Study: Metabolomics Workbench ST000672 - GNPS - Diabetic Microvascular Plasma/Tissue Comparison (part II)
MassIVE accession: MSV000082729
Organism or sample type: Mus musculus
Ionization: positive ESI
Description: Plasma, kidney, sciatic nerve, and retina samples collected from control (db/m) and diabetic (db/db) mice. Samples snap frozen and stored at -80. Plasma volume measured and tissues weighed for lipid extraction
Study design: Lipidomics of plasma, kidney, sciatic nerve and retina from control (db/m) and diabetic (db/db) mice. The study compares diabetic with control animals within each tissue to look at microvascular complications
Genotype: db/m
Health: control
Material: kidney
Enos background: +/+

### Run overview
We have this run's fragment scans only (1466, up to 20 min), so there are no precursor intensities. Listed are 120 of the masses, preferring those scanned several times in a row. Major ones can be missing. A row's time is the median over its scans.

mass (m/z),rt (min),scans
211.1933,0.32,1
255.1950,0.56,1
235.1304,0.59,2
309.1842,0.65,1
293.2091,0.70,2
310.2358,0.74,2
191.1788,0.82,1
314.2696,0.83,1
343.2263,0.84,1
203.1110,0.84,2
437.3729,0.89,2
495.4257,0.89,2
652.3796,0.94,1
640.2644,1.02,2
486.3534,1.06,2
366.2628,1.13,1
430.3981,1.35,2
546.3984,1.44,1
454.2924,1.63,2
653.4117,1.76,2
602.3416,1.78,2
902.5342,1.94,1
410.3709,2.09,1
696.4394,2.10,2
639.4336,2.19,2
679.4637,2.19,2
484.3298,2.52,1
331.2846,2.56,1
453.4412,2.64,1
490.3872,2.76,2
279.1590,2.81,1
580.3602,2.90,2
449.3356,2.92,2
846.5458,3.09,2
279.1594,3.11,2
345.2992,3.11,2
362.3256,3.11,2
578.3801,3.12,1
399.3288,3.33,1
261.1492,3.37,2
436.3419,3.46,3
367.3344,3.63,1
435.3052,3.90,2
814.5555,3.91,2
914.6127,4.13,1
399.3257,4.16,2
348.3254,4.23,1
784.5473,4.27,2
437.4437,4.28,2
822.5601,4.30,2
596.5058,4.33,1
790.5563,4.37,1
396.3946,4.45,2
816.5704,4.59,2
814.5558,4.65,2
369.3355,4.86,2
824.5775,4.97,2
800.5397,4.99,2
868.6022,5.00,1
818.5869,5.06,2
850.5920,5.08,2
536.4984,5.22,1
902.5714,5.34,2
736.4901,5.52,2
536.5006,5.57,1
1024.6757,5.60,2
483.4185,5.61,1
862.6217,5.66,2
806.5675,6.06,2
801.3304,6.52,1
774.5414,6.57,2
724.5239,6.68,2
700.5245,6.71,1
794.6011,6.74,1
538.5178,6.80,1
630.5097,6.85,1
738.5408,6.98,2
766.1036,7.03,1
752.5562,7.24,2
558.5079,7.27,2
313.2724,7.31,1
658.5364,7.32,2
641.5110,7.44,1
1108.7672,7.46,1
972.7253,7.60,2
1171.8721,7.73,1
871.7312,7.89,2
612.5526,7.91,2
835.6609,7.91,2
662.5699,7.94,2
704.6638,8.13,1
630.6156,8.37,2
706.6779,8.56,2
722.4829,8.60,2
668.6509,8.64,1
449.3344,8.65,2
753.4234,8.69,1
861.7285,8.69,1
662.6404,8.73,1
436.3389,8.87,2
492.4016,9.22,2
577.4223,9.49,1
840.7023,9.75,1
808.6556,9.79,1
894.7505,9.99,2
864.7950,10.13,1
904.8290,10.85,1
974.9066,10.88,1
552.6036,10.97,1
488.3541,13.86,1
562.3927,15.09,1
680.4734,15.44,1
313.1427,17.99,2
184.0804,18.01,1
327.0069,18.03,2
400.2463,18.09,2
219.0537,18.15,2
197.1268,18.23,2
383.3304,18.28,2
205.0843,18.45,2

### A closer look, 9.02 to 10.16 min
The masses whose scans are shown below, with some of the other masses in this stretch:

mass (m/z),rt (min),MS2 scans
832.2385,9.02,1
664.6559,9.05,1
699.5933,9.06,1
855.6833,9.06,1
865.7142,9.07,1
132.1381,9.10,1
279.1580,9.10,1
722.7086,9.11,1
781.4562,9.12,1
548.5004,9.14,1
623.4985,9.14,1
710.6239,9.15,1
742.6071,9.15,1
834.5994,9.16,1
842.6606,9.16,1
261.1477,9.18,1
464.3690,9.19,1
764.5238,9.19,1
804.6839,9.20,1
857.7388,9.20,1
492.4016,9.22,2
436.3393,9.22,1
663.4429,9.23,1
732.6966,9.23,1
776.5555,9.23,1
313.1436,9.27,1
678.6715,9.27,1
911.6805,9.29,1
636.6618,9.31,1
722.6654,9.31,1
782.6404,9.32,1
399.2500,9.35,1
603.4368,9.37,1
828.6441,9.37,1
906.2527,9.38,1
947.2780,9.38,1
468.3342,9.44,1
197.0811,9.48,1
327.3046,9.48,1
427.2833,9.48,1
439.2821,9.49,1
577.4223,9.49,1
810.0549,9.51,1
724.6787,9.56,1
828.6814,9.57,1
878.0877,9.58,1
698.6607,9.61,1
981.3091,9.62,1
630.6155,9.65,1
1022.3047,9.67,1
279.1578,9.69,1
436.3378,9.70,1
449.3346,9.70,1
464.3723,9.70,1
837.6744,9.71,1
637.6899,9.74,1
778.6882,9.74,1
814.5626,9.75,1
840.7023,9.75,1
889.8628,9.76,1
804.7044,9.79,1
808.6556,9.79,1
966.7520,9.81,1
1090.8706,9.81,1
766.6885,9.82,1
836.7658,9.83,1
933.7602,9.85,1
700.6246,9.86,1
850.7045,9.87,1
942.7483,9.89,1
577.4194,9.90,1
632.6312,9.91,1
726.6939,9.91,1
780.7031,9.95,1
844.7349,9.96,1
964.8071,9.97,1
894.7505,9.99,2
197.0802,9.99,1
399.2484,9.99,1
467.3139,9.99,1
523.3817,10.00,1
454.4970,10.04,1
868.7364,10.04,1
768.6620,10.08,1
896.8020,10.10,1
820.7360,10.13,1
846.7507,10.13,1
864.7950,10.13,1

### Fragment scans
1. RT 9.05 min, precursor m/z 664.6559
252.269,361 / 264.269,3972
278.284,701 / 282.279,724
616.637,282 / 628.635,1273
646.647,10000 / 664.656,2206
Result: Lipid: Cer 18:1;O2/25:0 (C43H85NO3, [M+H]+).
Peak formulas, by exact mass:
  664.656: C43H86NO3+ (precursor)
  646.647: C43H84NO2+ loss of H2O
  628.635: C43H82NO+ loss of 2 H2O
  282.279: C18H36NO+
  278.284: C19H36N+
  264.269: C18H34N+

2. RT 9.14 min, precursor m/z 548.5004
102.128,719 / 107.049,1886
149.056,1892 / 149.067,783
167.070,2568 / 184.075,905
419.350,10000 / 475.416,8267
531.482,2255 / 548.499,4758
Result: [M+NH4]+ of C35H62O3; probably Irganox 1076, CCCCCCCCCCCCCCCCCCOC(=O)CCc1cc(C(C)(C)C)c(O)c(C(C)(C)C)c1 or a near isomer. Estimated probability 0.86. Likely class: Fatty Acyls.
Peak formulas, by exact mass:
  548.499: C35H66NO3+ (precursor)
  475.416: C31H55O3+ loss of C4H11N
  419.350: C27H47O3+ loss of C8H19N
  167.070: C9H11O3+
  107.049: C7H7O+
Structure candidates for C35H62O3 [M+NH4]+, most likely first:
  Irganox 1076, CCCCCCCCCCCCCCCCCCOC(=O)CCc1cc(C(C)(C)C)c(O)c(C(C)(C)C)c1 (0.38)
  octadecyl 3-(2,3-ditert-butyl-4-hydroxyphenyl)propanoate, CCCCCCCCCCCCCCCCCCOC(=O)CCc1ccc(O)c(C(C)(C)C)c1C(C)(C)C (0.03)
  none of these (0.59)

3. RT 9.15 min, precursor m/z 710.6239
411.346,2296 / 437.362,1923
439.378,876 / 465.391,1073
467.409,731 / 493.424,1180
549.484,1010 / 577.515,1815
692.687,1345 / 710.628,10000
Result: triacylglycerol; TG 40:1; C43H80O6; [M+NH4]+.
Peak formulas, by exact mass:
  710.628: C43H84NO6+ (precursor)
  577.515: C37H69O4+ loss of C6H15NO2
  549.484: C35H65O4+ loss of C8H19NO2
  493.424: C31H57O4+
  467.409: C29H55O4+
  465.391: C29H53O4+
  439.378: C27H51O4+
  437.362: C27H49O4+
  411.346: C25H47O4+

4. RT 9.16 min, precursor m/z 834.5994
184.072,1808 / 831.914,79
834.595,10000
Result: Ion C48H85NO8P+, likely [M+H]+ of C48H84NO8P; structure open. This scan alone may not settle the call. Estimated probability 0.78.

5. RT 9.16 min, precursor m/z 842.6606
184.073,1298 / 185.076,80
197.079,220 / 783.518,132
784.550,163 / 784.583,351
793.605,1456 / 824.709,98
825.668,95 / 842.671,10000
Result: phosphatidylcholine; PC 40:2; C48H92NO8P; [M+H]+.
Peak formulas, by exact mass:
  842.671: C48H93NO8P+ (precursor)
  793.605: C47H86O7P+
  784.583: C44H83NO8P+ loss of C4H10

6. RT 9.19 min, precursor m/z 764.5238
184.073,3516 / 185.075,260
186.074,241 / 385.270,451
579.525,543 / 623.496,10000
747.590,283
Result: Lipid PE 38:6 (C43H74NO8P, [M+H]+); chains and positions are not fixed. Estimated probability 0.93.
Peak formulas, by exact mass:
  385.270: C18H42O6P+

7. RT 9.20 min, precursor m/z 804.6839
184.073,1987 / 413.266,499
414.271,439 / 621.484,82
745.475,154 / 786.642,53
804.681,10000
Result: Lipid: PC O-38:0 (C46H94NO7P, [M+H]+).
Peak formulas, by exact mass:
  804.681: C46H95NO7P+ (precursor)
  621.484: C34H70O7P+ loss of C12H25N

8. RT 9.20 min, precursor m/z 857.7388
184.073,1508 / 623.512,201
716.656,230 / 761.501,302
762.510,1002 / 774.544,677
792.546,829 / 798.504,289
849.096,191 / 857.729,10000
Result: SM 45:1;O2, C50H101N2O6P, [M+H]+; sphingomyelin by its class-specific fragments.
Peak formulas, by exact mass:
  623.512: C33H72N2O6P+

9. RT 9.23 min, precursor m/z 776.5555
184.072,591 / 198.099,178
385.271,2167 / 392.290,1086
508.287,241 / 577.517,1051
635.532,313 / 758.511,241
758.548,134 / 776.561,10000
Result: The ion is C45H79NO7P+. Estimated probability 1.00. Likely class: Glycerophospholipids.
Peak formulas, by exact mass:
  776.561: C45H79NO7P+ (precursor)
  758.548: C45H77NO6P+ loss of H2O
  577.517: C37H69O4+ loss of C8H10NO3P
  392.290: C20H43NO4P+

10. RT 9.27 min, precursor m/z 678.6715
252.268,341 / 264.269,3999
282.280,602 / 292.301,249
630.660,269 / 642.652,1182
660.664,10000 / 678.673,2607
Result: The fragments point to ceramide: Cer 18:1;O2/26:0, C44H87NO3, [M+H]+.
Peak formulas, by exact mass:
  678.673: C44H88NO3+ (precursor)
  660.664: C44H86NO2+ loss of H2O
  642.652: C44H84NO+ loss of 2 H2O
  282.280: C18H36NO+
  264.269: C18H34N+

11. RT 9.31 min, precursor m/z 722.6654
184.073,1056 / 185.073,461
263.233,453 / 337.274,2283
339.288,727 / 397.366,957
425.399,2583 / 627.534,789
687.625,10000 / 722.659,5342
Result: Lipid: DG 42:2 (C45H84O5, [M+NH4]+). Sum composition; the individual chains are not resolved.
Peak formulas, by exact mass:
  722.659: C45H88NO5+ (precursor)
  687.625: C45H83O4+ loss of H2O + NH3
  425.399: C27H53O3+
  397.366: C25H49O3+
  339.288: C21H39O3+
  337.274: C21H37O3+

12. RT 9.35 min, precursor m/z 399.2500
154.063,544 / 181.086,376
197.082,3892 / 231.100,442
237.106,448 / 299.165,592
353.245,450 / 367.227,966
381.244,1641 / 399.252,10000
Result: The ion is C25H35O4+. Estimated probability 0.98.
Peak formulas, by exact mass:
  399.252: C25H35O4+ (precursor)
  381.244: C25H33O3+ loss of H2O
  367.227: C24H31O3+ loss of CH4O
  353.245: C24H33O2+ loss of CH2O2
  299.165: C19H23O3+ loss of C6H12O
  231.100: C14H15O3+ loss of C11H20O
  197.082: C10H13O4+
  181.086: C10H13O3+
Structure candidates for C25H34O4 [M+H]+, most likely first:
  COC1=C(OC)C(=O)C(CCCCCCCCCCc2ccccc2)=C(C)C1=O (0.40)
  none of these (0.60)

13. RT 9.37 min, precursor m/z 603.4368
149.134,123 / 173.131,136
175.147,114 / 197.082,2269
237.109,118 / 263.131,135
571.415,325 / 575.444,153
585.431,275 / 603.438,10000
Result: Losses from the precursor: H2O to 585.431, CH4O to 571.415. No confident formula. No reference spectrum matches.

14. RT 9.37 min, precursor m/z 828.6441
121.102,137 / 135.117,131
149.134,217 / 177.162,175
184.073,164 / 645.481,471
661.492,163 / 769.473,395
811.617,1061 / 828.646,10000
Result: Probably PA 44:3, C47H87O8P, as [M+NH4]+. Estimated probability 0.76.
Peak formulas, by exact mass:
  828.646: C47H91NO8P+ (precursor)
  811.617: C47H88O8P+ loss of NH3
  645.481: C36H70O7P+ loss of C11H21NO
  135.117: C10H15+
  121.102: C9H13+

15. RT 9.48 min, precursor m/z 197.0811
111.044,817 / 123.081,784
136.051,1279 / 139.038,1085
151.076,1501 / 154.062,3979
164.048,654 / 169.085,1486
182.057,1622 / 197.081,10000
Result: Ion C10H13O4+, likely [M+H]+ of C10H12O4; structure open. Estimated probability 0.94.
Peak formulas, by exact mass:
  197.081: C10H13O4+ (precursor)
  169.085: C9H13O3+ loss of CO
  151.076: C9H11O2+ loss of CH2O2
  139.038: C7H7O3+ loss of C3H6O
  123.081: C8H11O+ loss of C2H2O3
  111.044: C6H7O2+ loss of C4H6O2
Structure candidates for C10H12O4 [M+H]+, most likely first:
  2,6-dimethoxy-3,5-dimethylcyclohexa-2,5-diene-1,4-dione, COC1=C(C)C(=O)C(C)=C(OC)C1=O (0.07)
  Aurantiogliocladin, COC1=C(OC)C(=O)C(C)=C(C)C1=O (0.05)
  4,5-dimethoxy-3,6-dimethylcyclohexa-3,5-diene-1,2-dione, COC1=C(C)C(=O)C(=O)C(C)=C1OC (0.04)
  none of these (0.84)

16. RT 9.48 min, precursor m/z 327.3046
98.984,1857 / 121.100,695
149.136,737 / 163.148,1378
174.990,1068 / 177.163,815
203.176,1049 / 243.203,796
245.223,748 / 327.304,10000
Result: Low-mass fragments fit 163.148 C12H19+. No confident formula. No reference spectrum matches.

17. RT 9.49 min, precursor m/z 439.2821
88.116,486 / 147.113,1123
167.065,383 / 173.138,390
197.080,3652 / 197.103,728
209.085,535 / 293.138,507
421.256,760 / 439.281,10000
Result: No confident formula. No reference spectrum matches.

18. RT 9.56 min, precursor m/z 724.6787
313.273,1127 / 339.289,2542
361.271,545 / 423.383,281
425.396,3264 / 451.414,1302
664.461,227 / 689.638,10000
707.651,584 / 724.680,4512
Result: Level 3: DG 42:1 | C45H86O5 | [M+NH4]+.
Peak formulas, by exact mass:
  724.680: C45H90NO5+ (precursor)
  707.651: C45H87O5+ loss of NH3
  451.414: C29H55O3+
  425.396: C27H53O3+
  339.289: C21H39O3+
  313.273: C19H37O3+

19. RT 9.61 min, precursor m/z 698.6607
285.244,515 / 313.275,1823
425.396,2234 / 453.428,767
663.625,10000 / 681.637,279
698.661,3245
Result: Level 3: DG 40:0 | C43H84O5 | [M+NH4]+.
Peak formulas, by exact mass:
  698.661: C43H88NO5+ (precursor)
  663.625: C43H83O4+ loss of H2O + NH3
  453.428: C29H57O3+
  425.396: C27H53O3+
  313.275: C19H37O3+
  285.244: C17H33O3+

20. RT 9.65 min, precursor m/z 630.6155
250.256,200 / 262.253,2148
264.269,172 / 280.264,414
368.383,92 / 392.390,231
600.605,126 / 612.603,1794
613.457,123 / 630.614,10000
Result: The ion is C42H80NO2+. Estimated probability 1.00.
Peak formulas, by exact mass:
  630.614: C42H80NO2+ (precursor)
  612.603: C42H78NO+ loss of H2O
  600.605: C41H78NO+ loss of CH2O
  392.390: C26H50NO+
  280.264: C18H34NO+
  264.269: C18H34N+
  262.253: C18H32N+

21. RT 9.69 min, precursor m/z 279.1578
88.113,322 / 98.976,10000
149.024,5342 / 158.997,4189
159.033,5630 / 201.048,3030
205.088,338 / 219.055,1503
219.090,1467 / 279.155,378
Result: Reads as calcium adduct ion (CaC10H27N2O4+). Estimated probability 0.73.

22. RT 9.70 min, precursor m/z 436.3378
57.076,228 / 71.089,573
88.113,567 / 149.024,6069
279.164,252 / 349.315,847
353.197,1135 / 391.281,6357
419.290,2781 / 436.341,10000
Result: Losses from the precursor: C2H7N to 391.281. Low-mass fragments fit 88.113 C5H14N+. No confident formula. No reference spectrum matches.

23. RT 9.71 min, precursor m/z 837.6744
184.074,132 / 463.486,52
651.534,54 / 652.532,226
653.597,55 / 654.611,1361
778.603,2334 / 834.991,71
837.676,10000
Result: Probably SM 42:1;O2, C47H95N2O6P, as [M+Na]+. Estimated probability 0.77.
Peak formulas, by exact mass:
  837.676: C47H95N2NaO6P+ (precursor)
  778.603: C44H86NNaO6P+ loss of C3H9N

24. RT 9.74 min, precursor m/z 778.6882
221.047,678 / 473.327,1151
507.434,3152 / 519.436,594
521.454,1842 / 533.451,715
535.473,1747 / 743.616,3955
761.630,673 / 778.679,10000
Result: Level 3: TG 45:2 | C48H88O6 | [M+NH4]+.
Peak formulas, by exact mass:
  535.473: C34H63O4+
  521.454: C33H61O4+

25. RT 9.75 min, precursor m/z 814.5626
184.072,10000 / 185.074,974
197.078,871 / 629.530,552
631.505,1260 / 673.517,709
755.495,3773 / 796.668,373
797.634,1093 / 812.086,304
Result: Tentative composition C46H82NNaO7P+. Estimated probability 0.80. Likely class: Glycerophospholipids.
Peak formulas, by exact mass:
  755.495: C43H73NaO7P+ loss of C3H9N
  197.078: C8H14NaO4+

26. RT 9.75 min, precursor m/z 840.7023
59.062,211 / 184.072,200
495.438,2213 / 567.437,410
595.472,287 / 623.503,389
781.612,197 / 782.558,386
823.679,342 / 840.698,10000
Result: Lipid: TG 50:6 (C53H90O6, [M+NH4]+).
Peak formulas, by exact mass:
  823.679: C53H91O6+ loss of NH3
  623.503: C41H67O4+
  595.472: C39H63O4+
  567.437: C37H59O4+
  495.438: C31H59O4+

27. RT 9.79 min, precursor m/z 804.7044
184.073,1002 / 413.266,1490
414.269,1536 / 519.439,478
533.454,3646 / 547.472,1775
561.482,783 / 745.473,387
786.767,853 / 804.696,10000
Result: triacylglycerol; TG 47:3; C50H90O6; [M+NH4]+. Only the total of carbons and double bonds is known.
Peak formulas, by exact mass:
  547.472: C35H63O4+
  533.454: C34H61O4+
  519.439: C33H59O4+
  413.266: C26H37O4+

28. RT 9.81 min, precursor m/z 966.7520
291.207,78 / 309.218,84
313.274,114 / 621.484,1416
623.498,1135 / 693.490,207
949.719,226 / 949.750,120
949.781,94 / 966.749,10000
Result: Lipid: TG 60:13 (C63H96O6, [M+NH4]+). Sum composition; the individual chains are not resolved.
Peak formulas, by exact mass:
  966.749: C63H100NO6+ (precursor)
  693.490: C47H65O4+
  621.484: C41H65O4+
  313.274: C19H37O3+

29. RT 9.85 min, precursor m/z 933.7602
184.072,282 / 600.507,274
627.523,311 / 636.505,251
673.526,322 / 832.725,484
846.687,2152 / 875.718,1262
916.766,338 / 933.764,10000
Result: Tentative composition C52H106N2O9P+. Estimated probability 0.56.
Peak formulas, by exact mass:
  933.764: C52H106N2O9P+ (precursor)
  875.718: C49H100N2O8P+ loss of C3H6O

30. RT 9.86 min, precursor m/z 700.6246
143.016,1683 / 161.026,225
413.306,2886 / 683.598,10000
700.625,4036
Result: [M+NH4]+ of C42H82O4S; a weak lead is octadecyl 3-(3-octadecoxy-3-oxopropyl)sulfanylpropanoate, CCCCCCCCCCCCCCCCCCOC(=O)CCSCCC(=O)OCCCCCCCCCCCCCCCCCC or something close to it. Estimated probability 0.52.
Peak formulas, by exact mass:
  700.625: C42H86NO4S+ (precursor)
  683.598: C42H83O4S+ loss of NH3
  143.016: C6H7O2S+

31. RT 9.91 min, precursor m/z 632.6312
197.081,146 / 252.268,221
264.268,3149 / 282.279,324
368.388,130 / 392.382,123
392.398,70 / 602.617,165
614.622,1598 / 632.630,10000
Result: Level 3: Cer 18:1;O2/24:0 | C42H83NO3 | [M+H-H2O]+.
Peak formulas, by exact mass:
  632.630: C42H82NO2+ (precursor)
  614.622: C42H80NO+ loss of H2O
  368.388: C24H50NO+
  282.279: C18H36NO+
  264.268: C18H34N+
  252.268: C17H34N+

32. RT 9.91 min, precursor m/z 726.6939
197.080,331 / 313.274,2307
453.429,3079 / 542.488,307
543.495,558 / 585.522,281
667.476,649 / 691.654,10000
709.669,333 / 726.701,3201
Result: DG 16:0_26:0, C45H88O5, [M+NH4]+; diacylglycerol by its class-specific fragments.
Peak formulas, by exact mass:
  726.701: C45H92NO5+ (precursor)
  543.495: C33H67O5+ loss of C12H25N
  453.429: C29H57O3+
  313.274: C19H37O3+

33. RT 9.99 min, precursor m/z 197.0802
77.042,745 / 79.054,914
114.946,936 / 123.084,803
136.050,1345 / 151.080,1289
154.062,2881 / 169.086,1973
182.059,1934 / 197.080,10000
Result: The ion is C10H13O4+. This scan alone may not settle the call.

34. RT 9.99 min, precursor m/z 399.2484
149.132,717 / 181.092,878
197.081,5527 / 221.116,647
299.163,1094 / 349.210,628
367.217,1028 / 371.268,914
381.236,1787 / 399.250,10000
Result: The ion is C25H35O4+. This scan alone may not settle the call. Estimated probability 0.91.
Peak formulas, by exact mass:
  399.250: C25H35O4+ (precursor)
  299.163: C19H23O3+ loss of C6H12O
  221.116: C13H17O3+ loss of C12H18O
  197.081: C10H13O4+
  149.132: C11H17+

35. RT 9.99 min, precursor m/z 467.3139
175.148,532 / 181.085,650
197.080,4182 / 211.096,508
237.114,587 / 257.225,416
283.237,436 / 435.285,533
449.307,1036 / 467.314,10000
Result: Losses from the precursor: H2O to 449.307. No confident formula. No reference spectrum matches.

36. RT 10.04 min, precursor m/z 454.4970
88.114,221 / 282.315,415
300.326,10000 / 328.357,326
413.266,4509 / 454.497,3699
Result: The ion is C30H64NO+. Estimated probability 0.94.
Peak formulas, by exact mass:
  454.497: C30H64NO+ (precursor)
  300.326: C19H42NO+ loss of C11H22
  282.315: C19H40N+ loss of C11H24O

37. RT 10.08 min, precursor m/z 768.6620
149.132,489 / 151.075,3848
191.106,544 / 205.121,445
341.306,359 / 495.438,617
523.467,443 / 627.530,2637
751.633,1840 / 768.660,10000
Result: Ion C53H86NO2+, likely [M+NH4]+ of C53H82O2; structure open. Estimated probability 0.88. Likely class: Prenol lipids.
Peak formulas, by exact mass:
  768.660: C53H86NO2+ (precursor)
  751.633: C53H83O2+ loss of NH3
  205.121: C13H17O2+
  191.106: C12H15O2+
  151.075: C9H11O2+
  149.132: C11H17+
Structure candidates for C53H82O2 [M+NH4]+, most likely first:
  plastoquinol-9, CC(C)=CCCC(C)=CCCC(C)=CCCC(C)=CCCC(C)=CCCC(C)=CCCC(C)=CCCC(C)=CCCC(C)=CCc1cc(O)c(C)c(C)c1O (0.15)
  plastochromanol 8, CC(C)=CCCC(C)=CCCC(C)=CCCC(C)=CCCC(C)=CCCC(C)=CCCC(C)=CCCC(C)=CCCC1(C)CCc2cc(O)c(C)c(C)c2O1 (0.11)
  CC(C)=CCCC(C)=CCCC(C)=CCCC(C)=CCCC(C)=CCCC(C)=CCCC(C)=CCCC(C)=CCCC(C)=CCCc1cc(O)cc(C)c1O (0.03)
  none of these (0.71)

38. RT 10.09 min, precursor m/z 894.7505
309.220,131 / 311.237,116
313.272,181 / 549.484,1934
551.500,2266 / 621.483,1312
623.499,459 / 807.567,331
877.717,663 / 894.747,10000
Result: The ion is C57H100NO6+. Estimated probability 0.97. Likely class: Glycerolipids.
Peak formulas, by exact mass:
  894.747: C57H100NO6+ (precursor)
  623.499: C41H67O4+
  621.483: C41H65O4+
  551.500: C35H67O4+
  549.484: C35H65O4+
  313.272: C19H37O3+
  311.237: C22H31O+
  309.220: C22H29O+

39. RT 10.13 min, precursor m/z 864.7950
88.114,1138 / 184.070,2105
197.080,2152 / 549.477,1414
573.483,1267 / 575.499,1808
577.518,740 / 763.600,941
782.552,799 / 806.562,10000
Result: Tentative composition C54H106NO6+.

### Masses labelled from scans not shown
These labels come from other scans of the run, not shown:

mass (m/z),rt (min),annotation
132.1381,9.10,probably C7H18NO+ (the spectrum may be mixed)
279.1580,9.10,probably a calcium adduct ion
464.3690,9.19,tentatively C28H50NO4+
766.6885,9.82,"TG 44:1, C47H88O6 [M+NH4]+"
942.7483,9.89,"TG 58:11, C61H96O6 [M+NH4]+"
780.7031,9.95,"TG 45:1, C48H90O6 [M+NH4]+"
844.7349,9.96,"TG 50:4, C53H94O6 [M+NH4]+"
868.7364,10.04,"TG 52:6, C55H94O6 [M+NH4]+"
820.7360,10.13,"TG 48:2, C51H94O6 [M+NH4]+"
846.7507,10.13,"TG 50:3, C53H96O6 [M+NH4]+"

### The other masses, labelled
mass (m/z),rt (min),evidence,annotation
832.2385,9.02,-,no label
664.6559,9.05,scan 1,"Cer 18:1;O2/25:0, C43H85NO3 [M+H]+"
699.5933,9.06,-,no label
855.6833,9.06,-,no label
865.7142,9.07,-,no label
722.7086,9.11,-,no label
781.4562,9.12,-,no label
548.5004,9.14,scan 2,"likely Irganox 1076 or an isomer, C35H62O3 [M+NH4]+, usually a lab contaminant"
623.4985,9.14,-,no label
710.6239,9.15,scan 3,"TG 40:1, C43H80O6 [M+NH4]+"
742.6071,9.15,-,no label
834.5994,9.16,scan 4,probably C48H84NO8P [M+H]+
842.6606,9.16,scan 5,"PC 40:2, C48H92NO8P [M+H]+"
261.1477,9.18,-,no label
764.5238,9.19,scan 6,"PE 38:6, C43H74NO8P [M+H]+"
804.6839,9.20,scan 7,"PC O-38:0, C46H94NO7P [M+H]+"
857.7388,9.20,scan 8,"SM 45:1;O2, C50H101N2O6P [M+H]+"
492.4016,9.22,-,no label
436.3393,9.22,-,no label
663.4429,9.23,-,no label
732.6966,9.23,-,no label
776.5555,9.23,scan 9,C45H79NO7P+
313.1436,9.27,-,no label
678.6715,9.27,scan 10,"Cer 18:1;O2/26:0, C44H87NO3 [M+H]+"
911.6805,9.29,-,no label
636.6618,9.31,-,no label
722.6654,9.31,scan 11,"DG 42:2, C45H84O5 [M+NH4]+"
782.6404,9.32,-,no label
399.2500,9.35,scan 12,C25H35O4+
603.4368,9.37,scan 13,no label
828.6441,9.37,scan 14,"likely PA 44:3, C47H87O8P [M+NH4]+"
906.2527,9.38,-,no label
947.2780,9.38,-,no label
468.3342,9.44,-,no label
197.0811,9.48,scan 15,probably C10H12O4 [M+H]+
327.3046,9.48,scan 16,no label
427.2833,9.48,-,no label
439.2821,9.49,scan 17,no label
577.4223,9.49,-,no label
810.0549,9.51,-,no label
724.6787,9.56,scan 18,"DG 42:1, C45H86O5 [M+NH4]+"
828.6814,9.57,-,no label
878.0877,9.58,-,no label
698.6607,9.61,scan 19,"DG 40:0, C43H84O5 [M+NH4]+"
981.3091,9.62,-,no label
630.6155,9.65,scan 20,C42H80NO2+
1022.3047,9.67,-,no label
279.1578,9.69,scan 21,probably a calcium adduct ion
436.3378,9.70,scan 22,no label
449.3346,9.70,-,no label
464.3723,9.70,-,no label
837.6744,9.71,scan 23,"likely SM 42:1;O2, C47H95N2O6P [M+Na]+"
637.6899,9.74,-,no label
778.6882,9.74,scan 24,"TG 45:2, C48H88O6 [M+NH4]+"
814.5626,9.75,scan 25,tentatively C46H82NNaO7P+
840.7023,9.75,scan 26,"TG 50:6, C53H90O6 [M+NH4]+"
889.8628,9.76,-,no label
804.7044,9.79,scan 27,"TG 47:3, C50H90O6 [M+NH4]+"
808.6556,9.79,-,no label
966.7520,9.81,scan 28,"TG 60:13, C63H96O6 [M+NH4]+"
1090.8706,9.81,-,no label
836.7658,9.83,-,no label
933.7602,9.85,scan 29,tentatively C52H106N2O9P+
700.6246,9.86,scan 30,"tentatively octadecyl 3-(3-octadecoxy-3-oxopropyl)sulfanylpropanoate or an isomer, C42H82O4S [M+NH4]+, usually a lab contaminant"
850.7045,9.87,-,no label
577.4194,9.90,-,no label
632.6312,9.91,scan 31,"Cer 18:1;O2/24:0, C42H83NO3 [M+H-H2O]+"
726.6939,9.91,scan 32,"DG 16:0_26:0, C45H88O5 [M+NH4]+"
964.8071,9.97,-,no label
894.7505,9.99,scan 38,C57H100NO6+
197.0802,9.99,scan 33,probably C10H13O4+
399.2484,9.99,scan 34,probably C25H35O4+
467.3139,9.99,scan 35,no label
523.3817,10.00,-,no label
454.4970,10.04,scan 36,C30H64NO+
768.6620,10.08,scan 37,probably C53H82O2 [M+NH4]+
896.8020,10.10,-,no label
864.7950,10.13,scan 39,tentatively C54H106NO6+